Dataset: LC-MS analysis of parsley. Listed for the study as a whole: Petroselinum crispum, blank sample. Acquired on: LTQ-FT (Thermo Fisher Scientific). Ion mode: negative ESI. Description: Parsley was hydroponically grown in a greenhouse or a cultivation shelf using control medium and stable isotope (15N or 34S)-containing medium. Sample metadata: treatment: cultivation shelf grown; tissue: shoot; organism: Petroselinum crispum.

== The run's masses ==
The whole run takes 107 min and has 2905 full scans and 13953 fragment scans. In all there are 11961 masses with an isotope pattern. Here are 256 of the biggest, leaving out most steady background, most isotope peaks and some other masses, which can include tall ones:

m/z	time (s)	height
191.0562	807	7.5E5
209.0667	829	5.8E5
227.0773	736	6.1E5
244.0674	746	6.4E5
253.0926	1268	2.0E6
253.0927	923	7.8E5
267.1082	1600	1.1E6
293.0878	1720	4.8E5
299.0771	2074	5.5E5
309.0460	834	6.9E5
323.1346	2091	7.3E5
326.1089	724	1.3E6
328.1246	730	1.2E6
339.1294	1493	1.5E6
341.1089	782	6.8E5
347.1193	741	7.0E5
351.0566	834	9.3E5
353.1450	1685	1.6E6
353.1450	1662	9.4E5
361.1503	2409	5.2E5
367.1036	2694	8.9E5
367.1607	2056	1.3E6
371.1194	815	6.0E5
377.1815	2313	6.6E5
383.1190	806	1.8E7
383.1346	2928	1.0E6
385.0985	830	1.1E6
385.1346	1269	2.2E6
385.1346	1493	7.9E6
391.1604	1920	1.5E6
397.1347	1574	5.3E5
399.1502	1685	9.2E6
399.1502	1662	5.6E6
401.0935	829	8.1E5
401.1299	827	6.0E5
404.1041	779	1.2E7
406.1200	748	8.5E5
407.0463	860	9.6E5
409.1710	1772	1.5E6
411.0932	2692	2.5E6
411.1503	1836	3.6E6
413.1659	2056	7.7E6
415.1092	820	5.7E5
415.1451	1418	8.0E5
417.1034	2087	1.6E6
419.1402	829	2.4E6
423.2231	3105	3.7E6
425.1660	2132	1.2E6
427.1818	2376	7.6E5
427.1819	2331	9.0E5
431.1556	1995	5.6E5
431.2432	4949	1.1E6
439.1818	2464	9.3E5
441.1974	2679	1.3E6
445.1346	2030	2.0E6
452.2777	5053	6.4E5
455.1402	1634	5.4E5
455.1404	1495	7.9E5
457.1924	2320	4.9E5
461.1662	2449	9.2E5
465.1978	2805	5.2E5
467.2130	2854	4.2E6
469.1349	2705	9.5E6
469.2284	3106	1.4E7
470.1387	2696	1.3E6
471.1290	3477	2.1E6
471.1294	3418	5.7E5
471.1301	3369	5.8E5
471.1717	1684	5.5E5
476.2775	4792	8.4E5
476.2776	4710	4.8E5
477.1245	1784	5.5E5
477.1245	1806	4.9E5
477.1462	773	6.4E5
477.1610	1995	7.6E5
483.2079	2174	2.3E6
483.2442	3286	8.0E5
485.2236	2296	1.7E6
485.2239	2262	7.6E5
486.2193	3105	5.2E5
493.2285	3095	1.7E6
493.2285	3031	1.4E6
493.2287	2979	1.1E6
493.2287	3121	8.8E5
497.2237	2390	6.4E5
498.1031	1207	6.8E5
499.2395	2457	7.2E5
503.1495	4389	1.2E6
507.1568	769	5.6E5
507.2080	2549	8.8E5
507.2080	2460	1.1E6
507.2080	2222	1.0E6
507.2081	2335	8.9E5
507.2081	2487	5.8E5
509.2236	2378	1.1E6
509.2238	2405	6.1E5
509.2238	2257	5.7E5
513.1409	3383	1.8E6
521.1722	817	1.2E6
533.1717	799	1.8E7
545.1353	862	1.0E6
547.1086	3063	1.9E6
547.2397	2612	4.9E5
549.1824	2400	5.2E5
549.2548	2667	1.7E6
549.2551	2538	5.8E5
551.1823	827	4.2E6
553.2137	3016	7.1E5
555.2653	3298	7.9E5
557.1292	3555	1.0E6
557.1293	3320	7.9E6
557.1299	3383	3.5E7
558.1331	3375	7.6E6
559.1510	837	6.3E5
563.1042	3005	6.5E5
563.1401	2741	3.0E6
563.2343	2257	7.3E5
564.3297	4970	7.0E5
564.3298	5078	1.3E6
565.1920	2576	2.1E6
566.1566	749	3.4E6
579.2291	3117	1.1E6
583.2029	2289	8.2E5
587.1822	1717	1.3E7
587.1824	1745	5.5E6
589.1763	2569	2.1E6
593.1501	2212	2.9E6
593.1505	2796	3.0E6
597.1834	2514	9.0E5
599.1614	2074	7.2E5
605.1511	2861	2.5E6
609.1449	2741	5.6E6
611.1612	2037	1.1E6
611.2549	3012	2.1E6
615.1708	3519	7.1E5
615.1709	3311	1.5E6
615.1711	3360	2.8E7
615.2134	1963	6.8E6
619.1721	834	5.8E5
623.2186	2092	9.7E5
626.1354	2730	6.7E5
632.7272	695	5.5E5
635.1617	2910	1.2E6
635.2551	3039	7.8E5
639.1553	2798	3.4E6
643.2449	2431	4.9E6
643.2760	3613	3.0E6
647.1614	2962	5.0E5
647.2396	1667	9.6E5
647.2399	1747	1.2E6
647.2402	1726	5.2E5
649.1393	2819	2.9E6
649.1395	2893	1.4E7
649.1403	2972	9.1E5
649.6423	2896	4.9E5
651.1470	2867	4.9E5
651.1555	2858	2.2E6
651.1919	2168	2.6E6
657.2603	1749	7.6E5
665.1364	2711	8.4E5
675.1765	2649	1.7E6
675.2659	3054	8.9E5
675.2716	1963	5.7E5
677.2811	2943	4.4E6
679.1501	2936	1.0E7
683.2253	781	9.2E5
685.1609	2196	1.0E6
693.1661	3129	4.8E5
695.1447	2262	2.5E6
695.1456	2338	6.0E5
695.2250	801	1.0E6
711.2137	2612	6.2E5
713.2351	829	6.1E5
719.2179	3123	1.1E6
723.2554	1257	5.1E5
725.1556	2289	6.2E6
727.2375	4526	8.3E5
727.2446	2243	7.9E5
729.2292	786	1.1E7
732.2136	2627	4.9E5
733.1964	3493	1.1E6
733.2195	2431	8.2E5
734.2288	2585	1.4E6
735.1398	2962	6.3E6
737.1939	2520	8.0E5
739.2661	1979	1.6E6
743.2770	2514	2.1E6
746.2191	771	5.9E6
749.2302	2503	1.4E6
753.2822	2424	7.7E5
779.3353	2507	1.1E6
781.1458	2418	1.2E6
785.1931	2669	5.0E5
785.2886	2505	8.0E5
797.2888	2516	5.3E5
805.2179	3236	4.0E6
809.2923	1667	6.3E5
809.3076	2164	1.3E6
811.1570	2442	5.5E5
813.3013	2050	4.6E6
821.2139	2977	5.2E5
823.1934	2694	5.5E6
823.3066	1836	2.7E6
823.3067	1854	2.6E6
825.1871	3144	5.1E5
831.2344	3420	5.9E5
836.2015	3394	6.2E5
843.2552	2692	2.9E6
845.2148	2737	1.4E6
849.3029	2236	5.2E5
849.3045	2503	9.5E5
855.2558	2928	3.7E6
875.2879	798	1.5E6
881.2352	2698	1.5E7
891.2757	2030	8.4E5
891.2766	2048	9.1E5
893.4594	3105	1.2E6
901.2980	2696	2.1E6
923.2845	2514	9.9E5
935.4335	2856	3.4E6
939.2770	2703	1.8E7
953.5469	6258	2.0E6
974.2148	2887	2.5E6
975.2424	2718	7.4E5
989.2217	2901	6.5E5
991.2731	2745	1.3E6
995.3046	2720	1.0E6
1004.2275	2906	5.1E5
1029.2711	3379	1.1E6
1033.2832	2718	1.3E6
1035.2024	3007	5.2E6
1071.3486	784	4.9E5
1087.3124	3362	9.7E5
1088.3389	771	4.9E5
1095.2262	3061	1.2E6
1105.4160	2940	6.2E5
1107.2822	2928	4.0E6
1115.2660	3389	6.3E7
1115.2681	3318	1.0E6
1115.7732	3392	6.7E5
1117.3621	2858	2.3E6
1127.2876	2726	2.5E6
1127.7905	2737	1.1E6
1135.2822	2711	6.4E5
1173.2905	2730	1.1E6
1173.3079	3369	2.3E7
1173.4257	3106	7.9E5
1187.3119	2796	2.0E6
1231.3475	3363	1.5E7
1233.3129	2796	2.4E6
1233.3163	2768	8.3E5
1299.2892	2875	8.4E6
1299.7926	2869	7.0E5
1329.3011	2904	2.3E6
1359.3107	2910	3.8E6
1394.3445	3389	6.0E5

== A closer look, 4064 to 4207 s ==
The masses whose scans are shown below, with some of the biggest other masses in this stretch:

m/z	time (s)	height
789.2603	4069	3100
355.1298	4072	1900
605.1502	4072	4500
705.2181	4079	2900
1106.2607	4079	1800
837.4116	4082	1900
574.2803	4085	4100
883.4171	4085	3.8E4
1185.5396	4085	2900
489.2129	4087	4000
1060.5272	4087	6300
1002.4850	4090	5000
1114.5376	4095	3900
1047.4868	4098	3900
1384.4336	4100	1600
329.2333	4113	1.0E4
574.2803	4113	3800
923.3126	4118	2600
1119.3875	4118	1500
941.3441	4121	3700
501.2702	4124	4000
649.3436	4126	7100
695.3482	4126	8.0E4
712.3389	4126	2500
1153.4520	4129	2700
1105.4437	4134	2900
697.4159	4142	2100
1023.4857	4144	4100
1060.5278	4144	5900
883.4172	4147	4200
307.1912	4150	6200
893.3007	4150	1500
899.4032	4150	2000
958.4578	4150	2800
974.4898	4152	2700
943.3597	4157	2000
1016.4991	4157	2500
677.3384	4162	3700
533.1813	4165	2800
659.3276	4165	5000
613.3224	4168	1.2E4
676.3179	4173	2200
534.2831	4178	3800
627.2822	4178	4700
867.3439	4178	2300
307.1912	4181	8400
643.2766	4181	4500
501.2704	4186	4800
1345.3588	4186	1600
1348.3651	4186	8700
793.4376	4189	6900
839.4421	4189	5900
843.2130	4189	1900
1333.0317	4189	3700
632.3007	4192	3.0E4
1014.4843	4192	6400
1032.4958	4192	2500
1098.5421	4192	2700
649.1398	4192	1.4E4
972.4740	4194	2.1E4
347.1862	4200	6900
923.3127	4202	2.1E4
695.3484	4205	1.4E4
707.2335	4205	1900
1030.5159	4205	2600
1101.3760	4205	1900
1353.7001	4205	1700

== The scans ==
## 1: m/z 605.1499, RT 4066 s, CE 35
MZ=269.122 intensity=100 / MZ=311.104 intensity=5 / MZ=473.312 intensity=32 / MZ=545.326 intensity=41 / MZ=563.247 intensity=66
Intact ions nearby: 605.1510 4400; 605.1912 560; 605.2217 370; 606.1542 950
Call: Ion formula probably C28H29O15-. This scan alone may not settle the call. Some main peaks are unassigned, so the spectrum may be mixed.

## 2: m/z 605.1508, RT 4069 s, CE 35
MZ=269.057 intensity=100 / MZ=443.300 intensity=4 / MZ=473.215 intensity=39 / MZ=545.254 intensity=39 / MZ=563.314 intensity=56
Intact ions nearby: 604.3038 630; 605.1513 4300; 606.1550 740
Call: Ion formula probably C28H29O15-. This scan alone may not settle the call. Some main peaks are unassigned, so the spectrum may be mixed.

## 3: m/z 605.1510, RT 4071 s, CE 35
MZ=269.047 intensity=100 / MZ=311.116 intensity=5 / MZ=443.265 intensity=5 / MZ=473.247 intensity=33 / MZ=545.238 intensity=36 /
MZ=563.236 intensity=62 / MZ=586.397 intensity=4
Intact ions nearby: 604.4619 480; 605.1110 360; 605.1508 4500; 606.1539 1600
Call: Ion formula probably C28H29O15-. This scan alone may not settle the call. Some main peaks are unassigned, so the spectrum may be mixed.

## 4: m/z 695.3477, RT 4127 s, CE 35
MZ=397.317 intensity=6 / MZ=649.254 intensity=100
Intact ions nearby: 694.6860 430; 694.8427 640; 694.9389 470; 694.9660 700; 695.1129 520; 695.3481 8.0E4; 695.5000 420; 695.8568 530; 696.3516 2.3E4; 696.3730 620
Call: Ion formula probably C32H55O16-. This scan alone may not settle the call. Some main peaks are unassigned, so the spectrum may be mixed.

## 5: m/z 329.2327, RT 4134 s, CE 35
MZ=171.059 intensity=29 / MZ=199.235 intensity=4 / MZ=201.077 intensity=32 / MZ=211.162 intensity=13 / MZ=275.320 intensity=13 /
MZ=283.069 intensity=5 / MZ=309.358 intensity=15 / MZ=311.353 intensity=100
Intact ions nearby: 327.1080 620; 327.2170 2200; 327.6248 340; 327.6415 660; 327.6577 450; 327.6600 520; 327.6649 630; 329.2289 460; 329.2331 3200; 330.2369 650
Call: Ion formula probably C18H33O5-. Some main peaks are unassigned, so the spectrum may be mixed.

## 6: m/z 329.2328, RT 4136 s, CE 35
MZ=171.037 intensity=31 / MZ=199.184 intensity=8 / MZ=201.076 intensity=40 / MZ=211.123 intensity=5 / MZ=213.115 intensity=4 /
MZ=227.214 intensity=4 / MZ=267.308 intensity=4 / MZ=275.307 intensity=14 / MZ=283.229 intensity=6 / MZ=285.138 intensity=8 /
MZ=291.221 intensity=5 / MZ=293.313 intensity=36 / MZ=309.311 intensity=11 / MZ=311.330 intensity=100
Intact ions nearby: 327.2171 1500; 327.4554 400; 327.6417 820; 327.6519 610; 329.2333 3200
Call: Ion formula probably C18H33O5-. Some main peaks are unassigned, so the spectrum may be mixed.

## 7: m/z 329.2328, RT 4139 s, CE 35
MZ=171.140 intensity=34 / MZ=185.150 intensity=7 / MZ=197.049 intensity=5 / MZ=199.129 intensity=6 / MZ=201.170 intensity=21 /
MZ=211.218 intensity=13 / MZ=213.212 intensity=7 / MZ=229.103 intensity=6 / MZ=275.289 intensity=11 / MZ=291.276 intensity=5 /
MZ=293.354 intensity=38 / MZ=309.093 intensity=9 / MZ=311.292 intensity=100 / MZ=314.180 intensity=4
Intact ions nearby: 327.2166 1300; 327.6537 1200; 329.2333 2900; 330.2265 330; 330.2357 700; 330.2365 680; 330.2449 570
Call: Ion formula probably C18H33O5-. Some main peaks are unassigned, so the spectrum may be mixed.

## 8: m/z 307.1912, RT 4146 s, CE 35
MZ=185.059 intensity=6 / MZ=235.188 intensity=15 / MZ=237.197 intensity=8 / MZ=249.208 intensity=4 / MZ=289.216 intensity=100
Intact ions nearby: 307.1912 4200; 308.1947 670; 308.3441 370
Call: Ion formula probably C18H27O4-. Some main peaks are unassigned, so the spectrum may be mixed.

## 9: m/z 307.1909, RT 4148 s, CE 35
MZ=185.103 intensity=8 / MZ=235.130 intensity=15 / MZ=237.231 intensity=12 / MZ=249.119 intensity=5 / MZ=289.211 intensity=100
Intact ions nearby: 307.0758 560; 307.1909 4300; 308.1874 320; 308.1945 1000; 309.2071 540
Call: Ion formula probably C18H27O4-. This scan alone may not settle the call. Some main peaks are unassigned, so the spectrum may be mixed.

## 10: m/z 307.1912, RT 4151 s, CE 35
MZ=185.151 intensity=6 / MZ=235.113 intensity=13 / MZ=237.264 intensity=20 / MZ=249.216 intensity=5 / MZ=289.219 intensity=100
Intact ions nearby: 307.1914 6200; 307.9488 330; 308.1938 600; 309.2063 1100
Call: Ion formula probably C18H27O4-. This scan alone may not settle the call. Some main peaks are unassigned, so the spectrum may be mixed.

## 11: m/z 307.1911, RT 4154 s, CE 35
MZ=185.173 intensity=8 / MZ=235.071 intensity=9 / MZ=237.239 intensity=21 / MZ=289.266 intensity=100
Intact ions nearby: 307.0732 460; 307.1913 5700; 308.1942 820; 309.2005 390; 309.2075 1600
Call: Ion formula probably C18H27O4-. This scan alone may not settle the call. Some main peaks are unassigned, so the spectrum may be mixed.

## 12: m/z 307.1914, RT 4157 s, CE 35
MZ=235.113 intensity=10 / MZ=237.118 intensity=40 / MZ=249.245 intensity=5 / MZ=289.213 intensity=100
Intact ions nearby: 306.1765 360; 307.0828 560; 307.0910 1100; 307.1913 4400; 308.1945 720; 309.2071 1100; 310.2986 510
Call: Ion formula probably C18H27O4-. This scan alone may not settle the call. Some main peaks are unassigned, so the spectrum may be mixed.

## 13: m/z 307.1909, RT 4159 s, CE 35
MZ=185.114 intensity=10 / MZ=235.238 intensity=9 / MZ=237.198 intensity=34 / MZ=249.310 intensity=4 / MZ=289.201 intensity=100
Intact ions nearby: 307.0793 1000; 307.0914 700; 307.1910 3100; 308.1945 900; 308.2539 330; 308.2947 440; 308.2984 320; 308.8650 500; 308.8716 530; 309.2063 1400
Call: Ion formula probably C18H27O4-. Some main peaks are unassigned, so the spectrum may be mixed.

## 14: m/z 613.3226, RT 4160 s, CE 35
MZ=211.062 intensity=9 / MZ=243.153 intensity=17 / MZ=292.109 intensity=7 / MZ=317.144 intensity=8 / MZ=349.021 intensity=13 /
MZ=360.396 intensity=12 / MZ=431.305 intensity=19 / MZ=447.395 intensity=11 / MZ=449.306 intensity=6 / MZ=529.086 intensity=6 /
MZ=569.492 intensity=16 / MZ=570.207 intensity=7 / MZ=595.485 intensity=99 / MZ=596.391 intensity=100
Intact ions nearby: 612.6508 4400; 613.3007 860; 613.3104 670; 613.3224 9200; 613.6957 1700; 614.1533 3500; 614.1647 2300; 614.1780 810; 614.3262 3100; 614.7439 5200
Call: Ion formula probably C31H49O12-. Some main peaks are unassigned, so the spectrum may be mixed. The spectrum may be mixed.

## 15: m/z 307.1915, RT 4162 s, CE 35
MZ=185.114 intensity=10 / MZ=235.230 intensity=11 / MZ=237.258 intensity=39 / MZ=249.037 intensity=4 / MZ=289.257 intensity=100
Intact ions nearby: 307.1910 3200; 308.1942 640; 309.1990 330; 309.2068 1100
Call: Ion formula probably C18H27O4-. Some main peaks are unassigned, so the spectrum may be mixed.

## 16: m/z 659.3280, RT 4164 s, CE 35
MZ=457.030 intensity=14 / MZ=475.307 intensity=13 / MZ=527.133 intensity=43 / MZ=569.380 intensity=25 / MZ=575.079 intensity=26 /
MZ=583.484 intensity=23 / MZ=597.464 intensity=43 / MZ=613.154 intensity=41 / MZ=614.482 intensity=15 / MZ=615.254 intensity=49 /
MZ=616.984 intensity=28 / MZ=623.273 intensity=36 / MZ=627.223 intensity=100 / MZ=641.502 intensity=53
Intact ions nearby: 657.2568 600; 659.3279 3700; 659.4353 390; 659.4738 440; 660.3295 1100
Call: Elutes with scan 14, and the two masses fit one molecule, C31H50O12, as [M-H]- there and [M+HCOO]- here. The ion is then C32H51O14-.

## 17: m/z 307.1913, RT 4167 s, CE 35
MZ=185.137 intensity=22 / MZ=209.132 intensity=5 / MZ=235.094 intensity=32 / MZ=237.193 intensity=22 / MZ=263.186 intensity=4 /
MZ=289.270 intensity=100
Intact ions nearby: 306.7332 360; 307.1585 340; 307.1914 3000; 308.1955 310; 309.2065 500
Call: Ion formula probably C18H27O4-. This scan alone may not settle the call. Some main peaks are unassigned, so the spectrum may be mixed.

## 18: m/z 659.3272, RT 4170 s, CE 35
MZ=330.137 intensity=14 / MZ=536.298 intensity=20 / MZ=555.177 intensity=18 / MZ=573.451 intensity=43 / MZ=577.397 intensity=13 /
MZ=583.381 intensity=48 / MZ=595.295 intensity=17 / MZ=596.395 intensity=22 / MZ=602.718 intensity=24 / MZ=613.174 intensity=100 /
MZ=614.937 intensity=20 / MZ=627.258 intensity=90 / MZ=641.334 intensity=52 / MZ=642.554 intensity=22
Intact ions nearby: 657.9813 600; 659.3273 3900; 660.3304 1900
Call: Appears at about the same time as scan 14, and the two masses fit one molecule, C31H50O12, as [M-H]- there and [M+HCOO]- here. That would make the ion C32H51O14-.

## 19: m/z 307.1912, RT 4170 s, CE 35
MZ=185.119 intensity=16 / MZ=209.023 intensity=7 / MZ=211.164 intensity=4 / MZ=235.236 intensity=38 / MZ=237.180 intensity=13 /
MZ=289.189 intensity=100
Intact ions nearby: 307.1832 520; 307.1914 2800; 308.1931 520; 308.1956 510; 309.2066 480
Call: Ion formula probably C18H27O4-. Some main peaks are unassigned, so the spectrum may be mixed.

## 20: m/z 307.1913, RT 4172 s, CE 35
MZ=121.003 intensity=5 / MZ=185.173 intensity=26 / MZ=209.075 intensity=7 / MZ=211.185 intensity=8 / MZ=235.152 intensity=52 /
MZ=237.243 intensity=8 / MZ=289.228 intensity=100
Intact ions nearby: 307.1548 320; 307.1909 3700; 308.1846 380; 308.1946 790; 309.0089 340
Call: Ion formula probably C18H27O4-. Some main peaks are unassigned, so the spectrum may be mixed.

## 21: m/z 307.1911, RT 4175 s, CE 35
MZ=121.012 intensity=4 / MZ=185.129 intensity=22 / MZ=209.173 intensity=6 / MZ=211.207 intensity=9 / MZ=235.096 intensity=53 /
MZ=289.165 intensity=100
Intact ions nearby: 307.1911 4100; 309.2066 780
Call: Ion formula probably C18H27O4-. Some main peaks are unassigned, so the spectrum may be mixed.

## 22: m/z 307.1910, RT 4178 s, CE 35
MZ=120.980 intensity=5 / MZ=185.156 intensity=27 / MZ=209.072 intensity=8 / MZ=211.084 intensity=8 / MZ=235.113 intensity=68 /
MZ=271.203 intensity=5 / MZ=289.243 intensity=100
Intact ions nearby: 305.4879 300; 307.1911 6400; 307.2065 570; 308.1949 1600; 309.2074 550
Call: Ion formula probably C18H27O4-. Some main peaks are unassigned, so the spectrum may be mixed.

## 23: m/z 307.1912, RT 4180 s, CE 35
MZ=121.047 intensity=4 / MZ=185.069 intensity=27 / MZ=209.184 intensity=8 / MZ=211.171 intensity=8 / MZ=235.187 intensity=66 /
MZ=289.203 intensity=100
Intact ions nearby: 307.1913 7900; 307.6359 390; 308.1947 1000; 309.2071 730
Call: Ion formula probably C18H27O4-. Some main peaks are unassigned, so the spectrum may be mixed.

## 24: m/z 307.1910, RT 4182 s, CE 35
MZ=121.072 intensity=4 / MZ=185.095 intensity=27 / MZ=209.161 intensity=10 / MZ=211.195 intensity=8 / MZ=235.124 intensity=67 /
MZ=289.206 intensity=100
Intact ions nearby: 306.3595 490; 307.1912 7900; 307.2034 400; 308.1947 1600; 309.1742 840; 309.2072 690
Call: Ion formula probably C18H27O4-. Some main peaks are unassigned, so the spectrum may be mixed.

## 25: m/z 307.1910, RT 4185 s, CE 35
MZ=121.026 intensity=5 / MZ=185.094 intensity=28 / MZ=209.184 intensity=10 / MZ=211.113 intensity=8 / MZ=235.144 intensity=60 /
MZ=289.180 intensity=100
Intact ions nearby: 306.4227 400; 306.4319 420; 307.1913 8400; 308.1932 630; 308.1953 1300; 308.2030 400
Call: Ion formula probably C18H27O4-. Confidence 0.65.
Annotated peaks: 211.113: C15H15O-; 289.180: C18H25O3-

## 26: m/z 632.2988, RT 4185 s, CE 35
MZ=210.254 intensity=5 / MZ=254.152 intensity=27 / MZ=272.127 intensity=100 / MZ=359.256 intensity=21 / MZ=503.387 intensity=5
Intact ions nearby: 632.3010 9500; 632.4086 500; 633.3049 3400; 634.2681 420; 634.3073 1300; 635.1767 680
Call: Not annotated.

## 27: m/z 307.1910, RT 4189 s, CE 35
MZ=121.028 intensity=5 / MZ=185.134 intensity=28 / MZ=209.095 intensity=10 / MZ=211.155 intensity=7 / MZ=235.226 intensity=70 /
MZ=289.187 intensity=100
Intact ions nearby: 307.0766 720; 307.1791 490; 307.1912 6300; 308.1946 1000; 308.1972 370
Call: Ion formula probably C18H27O4-. This scan alone may not settle the call. Some main peaks are unassigned, so the spectrum may be mixed.

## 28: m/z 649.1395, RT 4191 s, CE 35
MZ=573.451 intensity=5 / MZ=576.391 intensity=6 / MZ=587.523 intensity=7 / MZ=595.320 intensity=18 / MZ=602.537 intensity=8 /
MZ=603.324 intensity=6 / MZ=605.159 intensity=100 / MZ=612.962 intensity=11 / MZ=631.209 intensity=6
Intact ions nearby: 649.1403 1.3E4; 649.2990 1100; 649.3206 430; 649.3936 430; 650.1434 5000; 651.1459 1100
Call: Formula candidates: C23H30N4O16P- 0.09.

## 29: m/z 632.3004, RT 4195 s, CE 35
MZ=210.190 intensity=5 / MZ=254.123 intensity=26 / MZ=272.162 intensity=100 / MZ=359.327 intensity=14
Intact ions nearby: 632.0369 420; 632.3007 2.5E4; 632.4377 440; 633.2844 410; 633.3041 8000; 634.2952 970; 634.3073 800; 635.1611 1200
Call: Formula candidates: C32H46N3O8S- 0.11.

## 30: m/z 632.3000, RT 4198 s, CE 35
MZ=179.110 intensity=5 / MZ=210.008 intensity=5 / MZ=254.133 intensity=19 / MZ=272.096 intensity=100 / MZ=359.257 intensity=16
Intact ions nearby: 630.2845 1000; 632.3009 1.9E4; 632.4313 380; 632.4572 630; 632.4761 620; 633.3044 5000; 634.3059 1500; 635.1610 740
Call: Formula candidates: C32H46N3O8S- 0.13.

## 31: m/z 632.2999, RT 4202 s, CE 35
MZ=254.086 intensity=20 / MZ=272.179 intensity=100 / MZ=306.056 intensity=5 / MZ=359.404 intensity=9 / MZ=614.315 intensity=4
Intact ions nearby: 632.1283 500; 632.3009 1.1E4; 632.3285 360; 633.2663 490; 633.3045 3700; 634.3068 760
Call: Not annotated.

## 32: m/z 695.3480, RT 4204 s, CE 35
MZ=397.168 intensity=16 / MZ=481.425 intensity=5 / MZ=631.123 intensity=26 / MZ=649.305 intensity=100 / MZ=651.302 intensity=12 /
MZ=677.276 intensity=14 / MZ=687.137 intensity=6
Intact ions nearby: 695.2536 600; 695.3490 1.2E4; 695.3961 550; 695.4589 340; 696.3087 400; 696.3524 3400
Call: Formula candidates: C27H60N4O10PS2- 0.18. Losses from the precursor: C2H6O to 649.305.

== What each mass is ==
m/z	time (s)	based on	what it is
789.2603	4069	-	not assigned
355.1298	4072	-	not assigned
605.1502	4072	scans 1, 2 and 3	tentatively C28H29O15- (the spectrum may be mixed)
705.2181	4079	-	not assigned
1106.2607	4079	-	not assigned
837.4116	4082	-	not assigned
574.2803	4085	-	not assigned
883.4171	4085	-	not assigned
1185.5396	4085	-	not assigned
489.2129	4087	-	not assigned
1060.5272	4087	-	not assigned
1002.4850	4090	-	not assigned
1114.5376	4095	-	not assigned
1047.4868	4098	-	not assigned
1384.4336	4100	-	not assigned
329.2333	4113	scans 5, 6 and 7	tentatively C18H33O5- (the spectrum may be mixed)
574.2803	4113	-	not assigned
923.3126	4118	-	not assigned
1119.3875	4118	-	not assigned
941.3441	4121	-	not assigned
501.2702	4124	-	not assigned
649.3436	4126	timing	probably [M-H]- of the molecule that gives 695.3482 (tentatively C31H54O14)
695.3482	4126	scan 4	tentatively C32H55O16- (the spectrum may be mixed), which with 649.3436 and 712.3389 fits [M+HCOO]- of C31H54O14
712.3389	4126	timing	probably [M+NO3]- of the molecule that gives 695.3482 (tentatively C31H54O14)
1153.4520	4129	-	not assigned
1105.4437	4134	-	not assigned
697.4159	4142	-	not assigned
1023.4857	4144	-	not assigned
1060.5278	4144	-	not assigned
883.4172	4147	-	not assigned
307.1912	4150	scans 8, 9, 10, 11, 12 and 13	tentatively C18H27O4- (the spectrum may be mixed)
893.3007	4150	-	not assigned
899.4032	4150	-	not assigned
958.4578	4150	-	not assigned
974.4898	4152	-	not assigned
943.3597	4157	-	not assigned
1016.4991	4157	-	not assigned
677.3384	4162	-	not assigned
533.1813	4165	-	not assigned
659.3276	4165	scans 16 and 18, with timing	probably [M+HCOO]- of the molecule that gives 613.3224 (tentatively C31H50O12)
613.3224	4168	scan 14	tentatively C31H49O12- (the spectrum may be mixed), which with 659.3276 and 676.3179 fits [M-H]- of C31H50O12
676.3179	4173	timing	probably [M+NO3]- of the molecule that gives 613.3224 (tentatively C31H50O12)
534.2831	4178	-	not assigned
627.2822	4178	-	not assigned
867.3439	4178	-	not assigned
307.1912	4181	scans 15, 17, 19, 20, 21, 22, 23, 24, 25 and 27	tentatively C18H27O4- (the spectrum may be mixed)
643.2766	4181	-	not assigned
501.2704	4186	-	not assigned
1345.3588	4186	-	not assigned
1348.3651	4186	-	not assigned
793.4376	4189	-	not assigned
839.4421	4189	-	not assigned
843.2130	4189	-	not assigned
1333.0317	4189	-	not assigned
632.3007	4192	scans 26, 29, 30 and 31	not assigned
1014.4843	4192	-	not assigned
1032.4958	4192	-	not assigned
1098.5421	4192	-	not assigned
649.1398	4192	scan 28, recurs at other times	not assigned (perhaps background, or a peak's tail)
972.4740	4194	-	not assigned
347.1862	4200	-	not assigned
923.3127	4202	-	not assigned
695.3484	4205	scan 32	not assigned
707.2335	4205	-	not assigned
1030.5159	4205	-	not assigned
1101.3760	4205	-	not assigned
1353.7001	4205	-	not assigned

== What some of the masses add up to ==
- At 4126 s, 3 masses probably come from one molecule, C31H54O14: 695.3482 [M+HCOO]-, 649.3436 [M-H]- and 712.3389 [M+NO3]-.
- At 4168 s, 3 masses probably come from one molecule, C31H50O12: 613.3224 [M-H]-, 659.3276 [M+HCOO]- and 676.3179 [M+NO3]-.